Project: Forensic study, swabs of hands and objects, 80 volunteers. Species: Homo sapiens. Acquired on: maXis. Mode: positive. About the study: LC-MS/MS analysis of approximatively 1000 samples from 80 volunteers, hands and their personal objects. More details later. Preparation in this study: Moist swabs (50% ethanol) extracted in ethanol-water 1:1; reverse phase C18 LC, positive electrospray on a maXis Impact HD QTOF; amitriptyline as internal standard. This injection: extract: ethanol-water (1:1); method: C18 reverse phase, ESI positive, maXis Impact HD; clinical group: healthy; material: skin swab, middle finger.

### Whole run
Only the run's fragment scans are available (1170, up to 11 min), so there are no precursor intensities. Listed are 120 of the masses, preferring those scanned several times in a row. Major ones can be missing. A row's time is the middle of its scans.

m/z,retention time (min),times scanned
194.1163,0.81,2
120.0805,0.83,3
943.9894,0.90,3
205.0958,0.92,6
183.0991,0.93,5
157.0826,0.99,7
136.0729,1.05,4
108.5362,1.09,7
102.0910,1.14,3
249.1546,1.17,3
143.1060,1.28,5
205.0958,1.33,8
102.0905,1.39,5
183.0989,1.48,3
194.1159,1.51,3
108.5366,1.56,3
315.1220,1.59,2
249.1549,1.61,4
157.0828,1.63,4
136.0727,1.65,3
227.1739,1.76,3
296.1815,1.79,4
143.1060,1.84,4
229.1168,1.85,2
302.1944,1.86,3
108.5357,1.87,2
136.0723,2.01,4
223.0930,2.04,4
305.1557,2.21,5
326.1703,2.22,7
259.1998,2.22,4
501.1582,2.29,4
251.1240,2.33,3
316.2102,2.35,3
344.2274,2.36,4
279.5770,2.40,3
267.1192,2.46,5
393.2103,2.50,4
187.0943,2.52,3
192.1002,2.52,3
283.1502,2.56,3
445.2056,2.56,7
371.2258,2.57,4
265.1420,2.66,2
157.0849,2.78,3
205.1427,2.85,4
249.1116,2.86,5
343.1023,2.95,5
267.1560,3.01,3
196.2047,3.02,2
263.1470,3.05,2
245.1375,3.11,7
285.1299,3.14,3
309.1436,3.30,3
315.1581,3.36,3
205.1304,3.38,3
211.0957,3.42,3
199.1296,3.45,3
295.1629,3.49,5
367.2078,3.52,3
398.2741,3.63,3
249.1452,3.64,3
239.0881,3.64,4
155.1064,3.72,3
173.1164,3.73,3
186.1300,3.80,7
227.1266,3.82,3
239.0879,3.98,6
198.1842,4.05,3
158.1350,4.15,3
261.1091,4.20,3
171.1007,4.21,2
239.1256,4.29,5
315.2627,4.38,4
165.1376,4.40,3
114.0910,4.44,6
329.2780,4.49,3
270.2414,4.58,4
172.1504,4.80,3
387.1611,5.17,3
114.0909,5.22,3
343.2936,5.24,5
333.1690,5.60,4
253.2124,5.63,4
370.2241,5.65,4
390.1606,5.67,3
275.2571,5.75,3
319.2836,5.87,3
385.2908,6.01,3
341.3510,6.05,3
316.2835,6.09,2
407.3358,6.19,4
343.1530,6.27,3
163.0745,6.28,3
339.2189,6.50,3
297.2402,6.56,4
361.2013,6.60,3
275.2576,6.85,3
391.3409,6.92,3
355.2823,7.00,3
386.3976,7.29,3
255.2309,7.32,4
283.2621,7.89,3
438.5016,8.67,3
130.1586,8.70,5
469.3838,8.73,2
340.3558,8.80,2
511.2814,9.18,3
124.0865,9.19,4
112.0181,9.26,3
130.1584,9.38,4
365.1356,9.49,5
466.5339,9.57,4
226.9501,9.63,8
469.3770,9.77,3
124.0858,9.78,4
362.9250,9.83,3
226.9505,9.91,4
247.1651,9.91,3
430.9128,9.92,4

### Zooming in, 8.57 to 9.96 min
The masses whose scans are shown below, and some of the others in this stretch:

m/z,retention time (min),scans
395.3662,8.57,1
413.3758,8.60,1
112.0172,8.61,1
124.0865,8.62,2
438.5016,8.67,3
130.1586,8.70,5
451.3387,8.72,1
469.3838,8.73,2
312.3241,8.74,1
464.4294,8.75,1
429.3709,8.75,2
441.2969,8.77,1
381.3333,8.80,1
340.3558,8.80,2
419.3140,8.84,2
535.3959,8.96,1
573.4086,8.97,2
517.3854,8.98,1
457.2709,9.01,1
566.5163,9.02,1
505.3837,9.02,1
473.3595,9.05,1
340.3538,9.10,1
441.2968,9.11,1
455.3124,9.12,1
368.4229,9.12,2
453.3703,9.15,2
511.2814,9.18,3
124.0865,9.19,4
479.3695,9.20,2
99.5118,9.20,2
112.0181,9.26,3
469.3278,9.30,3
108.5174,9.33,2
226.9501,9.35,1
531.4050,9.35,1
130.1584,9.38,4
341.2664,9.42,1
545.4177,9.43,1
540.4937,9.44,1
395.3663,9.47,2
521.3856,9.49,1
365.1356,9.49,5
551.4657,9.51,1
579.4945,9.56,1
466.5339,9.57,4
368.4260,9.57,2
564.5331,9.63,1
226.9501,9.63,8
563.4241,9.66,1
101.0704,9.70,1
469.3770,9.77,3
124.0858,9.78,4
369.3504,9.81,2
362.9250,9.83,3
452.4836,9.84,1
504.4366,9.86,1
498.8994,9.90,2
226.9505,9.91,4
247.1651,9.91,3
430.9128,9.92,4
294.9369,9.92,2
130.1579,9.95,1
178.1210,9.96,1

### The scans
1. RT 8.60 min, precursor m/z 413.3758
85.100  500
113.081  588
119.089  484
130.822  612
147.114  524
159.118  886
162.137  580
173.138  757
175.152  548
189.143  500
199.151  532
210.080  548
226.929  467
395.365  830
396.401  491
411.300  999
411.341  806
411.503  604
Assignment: Ion formula probably C29H49O+. Some main peaks are unassigned, so the spectrum may be mixed.

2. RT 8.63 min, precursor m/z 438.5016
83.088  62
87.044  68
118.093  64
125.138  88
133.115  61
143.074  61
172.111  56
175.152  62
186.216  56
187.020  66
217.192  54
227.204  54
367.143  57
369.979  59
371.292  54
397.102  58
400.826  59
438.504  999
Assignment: Ion formula probably C30H64N+.

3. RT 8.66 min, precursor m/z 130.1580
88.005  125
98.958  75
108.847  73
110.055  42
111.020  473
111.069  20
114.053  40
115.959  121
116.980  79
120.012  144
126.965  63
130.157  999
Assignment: Ion formula probably C8H20N+. This scan alone may not settle the call.

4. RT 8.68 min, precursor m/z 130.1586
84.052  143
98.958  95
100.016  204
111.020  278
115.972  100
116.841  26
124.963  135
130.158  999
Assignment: Ion formula probably C8H20N+.

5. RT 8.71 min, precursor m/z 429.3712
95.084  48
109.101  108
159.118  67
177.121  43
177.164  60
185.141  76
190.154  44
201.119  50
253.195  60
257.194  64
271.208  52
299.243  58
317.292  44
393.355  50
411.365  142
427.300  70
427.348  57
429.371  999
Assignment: Ion formula C29H49O2+; adduct and structure open.

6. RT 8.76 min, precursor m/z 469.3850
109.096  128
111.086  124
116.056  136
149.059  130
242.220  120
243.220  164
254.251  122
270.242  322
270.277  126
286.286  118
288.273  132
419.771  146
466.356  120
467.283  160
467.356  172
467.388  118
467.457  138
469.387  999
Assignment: Ion formula probably C26H54NaO5+. Another ion of the same compound would help confirm this. Some main peaks are unassigned, so the spectrum may be mixed.

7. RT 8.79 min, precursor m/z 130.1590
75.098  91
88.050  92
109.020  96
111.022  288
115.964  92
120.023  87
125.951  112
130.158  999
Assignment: Ion formula probably C8H20N+.

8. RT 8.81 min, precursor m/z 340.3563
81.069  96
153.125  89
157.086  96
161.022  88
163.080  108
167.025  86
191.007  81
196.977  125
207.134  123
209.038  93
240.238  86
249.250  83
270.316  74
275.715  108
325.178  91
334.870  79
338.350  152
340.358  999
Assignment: Ion formula probably C22H46NO+. This scan alone may not settle the call.

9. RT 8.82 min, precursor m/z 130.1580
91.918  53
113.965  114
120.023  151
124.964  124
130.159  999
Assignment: Ion formula probably C8H20N+. This scan alone may not settle the call.

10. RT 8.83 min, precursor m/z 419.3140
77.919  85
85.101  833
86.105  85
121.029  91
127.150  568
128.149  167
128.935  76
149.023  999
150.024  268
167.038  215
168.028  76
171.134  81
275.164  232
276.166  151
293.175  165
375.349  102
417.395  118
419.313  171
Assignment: Ion formula C26H43O4+; adduct and structure open. This scan alone may not settle the call.
Peak formulas, by exact mass: m/z 85.101 C6H13+ | m/z 121.029 C7H5O2+ | m/z 149.023 C8H5O3+ | m/z 275.164 C17H23O3+ | m/z 293.175 C17H25O4+ | m/z 419.313 C26H43O4+ precursor
Candidates for C26H42O4 [M+H]+, with the chance of each: Diisononyl phthalate, CC(C)CCCCCCOC(=O)c1ccccc1C(=O)OCCCCCCC(C)C (19%) | Octyl decyl phthalate, CCCCCCCCCCOC(=O)c1ccccc1C(=O)OCCCCCCCC (5%) | Bis(3,5,5-trimethylhexyl) phthalate, CC(CCOC(=O)c1ccccc1C(=O)OCCC(C)CC(C)(C)C)CC(C)(C)C (5%) | bis(4,5,5-trimethylhexyl) benzene-1,2-dicarboxylate, CC(CCCOC(=O)c1ccccc1C(=O)OCCCC(C)C(C)(C)C)C(C)(C)C (3%) | bis(4,5-dimethylheptyl) benzene-1,2-dicarboxylate, CCC(C)C(C)CCCOC(=O)c1ccccc1C(=O)OCCCC(C)C(C)CC (3%) | none of these (65%)

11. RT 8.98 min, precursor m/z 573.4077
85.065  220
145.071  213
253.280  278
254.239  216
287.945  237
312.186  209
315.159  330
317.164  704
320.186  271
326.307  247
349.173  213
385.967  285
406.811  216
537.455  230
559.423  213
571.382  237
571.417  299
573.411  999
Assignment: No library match. No confident formula. Fragments with one fitting formula: 85.065 C5H9O+.

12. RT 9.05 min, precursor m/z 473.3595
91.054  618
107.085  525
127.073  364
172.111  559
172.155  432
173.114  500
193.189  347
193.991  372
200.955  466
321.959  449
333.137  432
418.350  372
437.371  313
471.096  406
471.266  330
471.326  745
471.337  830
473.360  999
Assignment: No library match. No confident formula. Fragments with one fitting formula: 107.085 C8H11+, 91.054 C7H7+. Commonly read as 91.054 (benzyl or tropylium), though other structures fit.

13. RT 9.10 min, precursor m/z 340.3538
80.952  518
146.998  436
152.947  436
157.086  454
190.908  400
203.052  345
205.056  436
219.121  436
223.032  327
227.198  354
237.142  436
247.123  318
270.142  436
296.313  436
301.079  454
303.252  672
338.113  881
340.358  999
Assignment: Ion formula probably C22H46NO+. This scan alone may not settle the call. Some main peaks are unassigned, so the spectrum may be mixed.

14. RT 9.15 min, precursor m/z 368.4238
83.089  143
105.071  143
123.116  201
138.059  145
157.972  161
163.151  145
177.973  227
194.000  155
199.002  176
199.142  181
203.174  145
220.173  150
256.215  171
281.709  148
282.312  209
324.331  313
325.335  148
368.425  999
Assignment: Ion formula probably C25H54N+. Some main peaks are unassigned, so the spectrum may be mixed.

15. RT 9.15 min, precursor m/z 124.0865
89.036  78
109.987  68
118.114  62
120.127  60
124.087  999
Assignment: Ion formula probably C6H10N3+.

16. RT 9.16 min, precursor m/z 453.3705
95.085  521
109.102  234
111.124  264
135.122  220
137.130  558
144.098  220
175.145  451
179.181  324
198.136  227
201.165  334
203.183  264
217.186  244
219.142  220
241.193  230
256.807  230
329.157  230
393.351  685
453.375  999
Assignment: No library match. No confident formula. Precursor loses C2H4O2 to 393.351. Fragments with one fitting formula: 95.085 C7H11+.

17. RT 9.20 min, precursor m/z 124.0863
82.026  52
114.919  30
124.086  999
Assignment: Ion formula probably C6H10N3+. This scan alone may not settle the call.

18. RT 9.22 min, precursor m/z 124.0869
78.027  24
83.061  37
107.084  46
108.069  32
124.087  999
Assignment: Ion formula probably C6H10N3+.

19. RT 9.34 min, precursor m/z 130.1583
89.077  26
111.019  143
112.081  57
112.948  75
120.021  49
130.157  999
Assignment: Ion formula probably C8H20N+.

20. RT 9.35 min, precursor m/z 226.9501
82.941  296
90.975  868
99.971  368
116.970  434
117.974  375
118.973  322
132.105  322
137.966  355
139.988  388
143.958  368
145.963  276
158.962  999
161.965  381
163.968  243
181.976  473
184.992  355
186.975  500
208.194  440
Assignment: Reads as salt cluster ion. This scan alone may not settle the call.

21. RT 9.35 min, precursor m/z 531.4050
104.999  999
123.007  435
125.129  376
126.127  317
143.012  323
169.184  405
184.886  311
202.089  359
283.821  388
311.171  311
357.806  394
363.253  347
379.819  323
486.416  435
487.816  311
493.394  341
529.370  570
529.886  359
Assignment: Ion formula probably C30H59O5S+. Some main peaks are unassigned, so the spectrum may be mixed.

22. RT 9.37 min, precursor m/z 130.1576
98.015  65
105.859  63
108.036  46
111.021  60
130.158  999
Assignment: Ion formula probably C8H20N+. This scan alone may not settle the call.

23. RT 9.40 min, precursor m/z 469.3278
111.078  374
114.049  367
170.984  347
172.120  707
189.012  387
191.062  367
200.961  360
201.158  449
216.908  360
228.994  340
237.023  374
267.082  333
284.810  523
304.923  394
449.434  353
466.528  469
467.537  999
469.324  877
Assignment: Ion formula probably C28H46NaO4+. Another ion of the same compound would help confirm this. Some main peaks are unassigned, so the spectrum may be mixed.

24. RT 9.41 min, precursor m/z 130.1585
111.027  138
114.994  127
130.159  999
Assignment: Ion formula probably C8H20N+. This scan alone may not settle the call.

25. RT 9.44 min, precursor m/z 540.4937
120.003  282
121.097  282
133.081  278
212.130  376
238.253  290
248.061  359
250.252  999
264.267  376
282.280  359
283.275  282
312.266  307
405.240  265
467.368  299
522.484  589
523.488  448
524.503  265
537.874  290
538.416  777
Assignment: Ion formula probably C33H66NO4+. This scan alone may not settle the call. Some main peaks are unassigned, so the spectrum may be mixed.

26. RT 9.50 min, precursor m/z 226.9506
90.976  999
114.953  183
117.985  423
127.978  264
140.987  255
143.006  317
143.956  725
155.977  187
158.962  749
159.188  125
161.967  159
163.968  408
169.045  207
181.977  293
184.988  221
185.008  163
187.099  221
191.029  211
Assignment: Reads as salt cluster ion. This scan alone may not settle the call.

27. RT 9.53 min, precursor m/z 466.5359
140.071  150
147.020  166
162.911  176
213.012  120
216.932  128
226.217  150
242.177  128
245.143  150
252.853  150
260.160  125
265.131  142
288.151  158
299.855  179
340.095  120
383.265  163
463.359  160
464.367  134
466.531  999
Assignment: Ion formula probably C32H68N+. This scan alone may not settle the call. Some main peaks are unassigned, so the spectrum may be mixed.

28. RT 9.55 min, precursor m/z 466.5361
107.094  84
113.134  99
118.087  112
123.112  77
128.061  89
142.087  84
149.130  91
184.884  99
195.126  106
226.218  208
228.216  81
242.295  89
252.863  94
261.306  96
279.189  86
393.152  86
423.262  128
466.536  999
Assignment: Ion formula probably C32H68N+. This scan alone may not settle the call.

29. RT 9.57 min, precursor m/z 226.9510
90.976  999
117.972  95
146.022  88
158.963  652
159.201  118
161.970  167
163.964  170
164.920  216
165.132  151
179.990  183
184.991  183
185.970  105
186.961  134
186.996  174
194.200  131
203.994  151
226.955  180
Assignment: Reads as salt cluster ion. This scan alone may not settle the call.

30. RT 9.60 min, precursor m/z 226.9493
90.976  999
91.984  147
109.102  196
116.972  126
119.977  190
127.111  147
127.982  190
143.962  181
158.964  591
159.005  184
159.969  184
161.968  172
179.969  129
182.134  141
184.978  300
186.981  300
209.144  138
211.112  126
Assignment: Reads as salt cluster ion. This scan alone may not settle the call.

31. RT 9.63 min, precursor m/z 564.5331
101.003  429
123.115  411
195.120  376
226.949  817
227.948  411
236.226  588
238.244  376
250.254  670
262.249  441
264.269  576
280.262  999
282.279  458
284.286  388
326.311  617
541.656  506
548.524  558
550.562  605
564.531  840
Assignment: Fragments are those of a ceramide. Mass fits Cer 36:2;O2, C36H69NO3, as [M+H]+. Sum composition; the individual chains are not resolved.
Peak formulas, by exact mass: m/z 123.115 C9H15+ | m/z 250.254 C17H32N+ | m/z 264.269 C18H34N+ | m/z 280.262 C18H34NO+ | m/z 282.279 C18H36NO+ | m/z 564.531 C36H70NO3+ precursor

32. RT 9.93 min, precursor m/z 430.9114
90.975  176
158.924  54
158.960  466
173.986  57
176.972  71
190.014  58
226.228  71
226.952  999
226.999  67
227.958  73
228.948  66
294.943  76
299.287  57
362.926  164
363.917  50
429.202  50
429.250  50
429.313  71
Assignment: Reads as salt cluster ion.

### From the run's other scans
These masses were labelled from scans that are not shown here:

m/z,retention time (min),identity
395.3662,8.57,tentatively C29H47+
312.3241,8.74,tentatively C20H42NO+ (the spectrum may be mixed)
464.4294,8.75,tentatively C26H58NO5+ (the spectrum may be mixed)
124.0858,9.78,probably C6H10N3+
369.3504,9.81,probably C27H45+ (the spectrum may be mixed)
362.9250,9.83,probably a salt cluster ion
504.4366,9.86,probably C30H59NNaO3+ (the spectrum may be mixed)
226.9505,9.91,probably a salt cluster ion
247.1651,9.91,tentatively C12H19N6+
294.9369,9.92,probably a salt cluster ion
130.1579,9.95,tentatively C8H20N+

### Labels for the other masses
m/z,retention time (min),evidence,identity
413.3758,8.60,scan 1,tentatively C29H49O+ (the spectrum may be mixed)
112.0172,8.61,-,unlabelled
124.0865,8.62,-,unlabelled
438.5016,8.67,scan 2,tentatively C30H64N+
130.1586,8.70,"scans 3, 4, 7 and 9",tentatively C8H20N+
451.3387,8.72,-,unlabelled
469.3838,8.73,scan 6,tentatively C26H54NaO5+ (the spectrum may be mixed)
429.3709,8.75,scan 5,probably C29H49O2+
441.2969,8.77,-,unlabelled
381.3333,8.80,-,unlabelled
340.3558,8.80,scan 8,tentatively C22H46NO+
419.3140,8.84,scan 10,probably C26H43O4+
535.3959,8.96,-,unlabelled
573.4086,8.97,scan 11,unlabelled
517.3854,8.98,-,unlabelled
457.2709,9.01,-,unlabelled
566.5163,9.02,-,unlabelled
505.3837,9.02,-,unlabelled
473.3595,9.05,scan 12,unlabelled
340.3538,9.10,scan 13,tentatively C22H46NO+ (the spectrum may be mixed)
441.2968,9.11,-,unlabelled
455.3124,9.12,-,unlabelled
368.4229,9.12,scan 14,tentatively C25H54N+ (the spectrum may be mixed)
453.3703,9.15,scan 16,unlabelled
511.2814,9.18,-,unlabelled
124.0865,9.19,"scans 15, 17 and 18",tentatively C6H10N3+
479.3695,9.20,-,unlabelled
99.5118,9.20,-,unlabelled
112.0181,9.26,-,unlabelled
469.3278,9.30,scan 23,tentatively C28H46NaO4+ (the spectrum may be mixed)
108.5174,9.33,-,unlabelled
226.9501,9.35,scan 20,probably a salt cluster ion
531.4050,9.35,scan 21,tentatively C30H59O5S+ (the spectrum may be mixed)
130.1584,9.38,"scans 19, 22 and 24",tentatively C8H20N+
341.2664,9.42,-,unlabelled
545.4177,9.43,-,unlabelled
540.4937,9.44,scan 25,tentatively C33H66NO4+ (the spectrum may be mixed)
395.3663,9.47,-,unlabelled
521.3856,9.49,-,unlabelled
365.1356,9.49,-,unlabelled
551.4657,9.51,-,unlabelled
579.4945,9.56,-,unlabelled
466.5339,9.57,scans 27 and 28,tentatively C32H68N+ (the spectrum may be mixed)
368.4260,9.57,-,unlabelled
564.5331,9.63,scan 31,"Cer 36:2;O2, C36H69NO3 [M+H]+"
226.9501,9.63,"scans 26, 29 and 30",probably a salt cluster ion
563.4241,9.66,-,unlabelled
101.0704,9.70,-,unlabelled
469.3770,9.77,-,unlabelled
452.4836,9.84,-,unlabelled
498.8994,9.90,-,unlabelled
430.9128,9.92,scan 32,probably a salt cluster ion
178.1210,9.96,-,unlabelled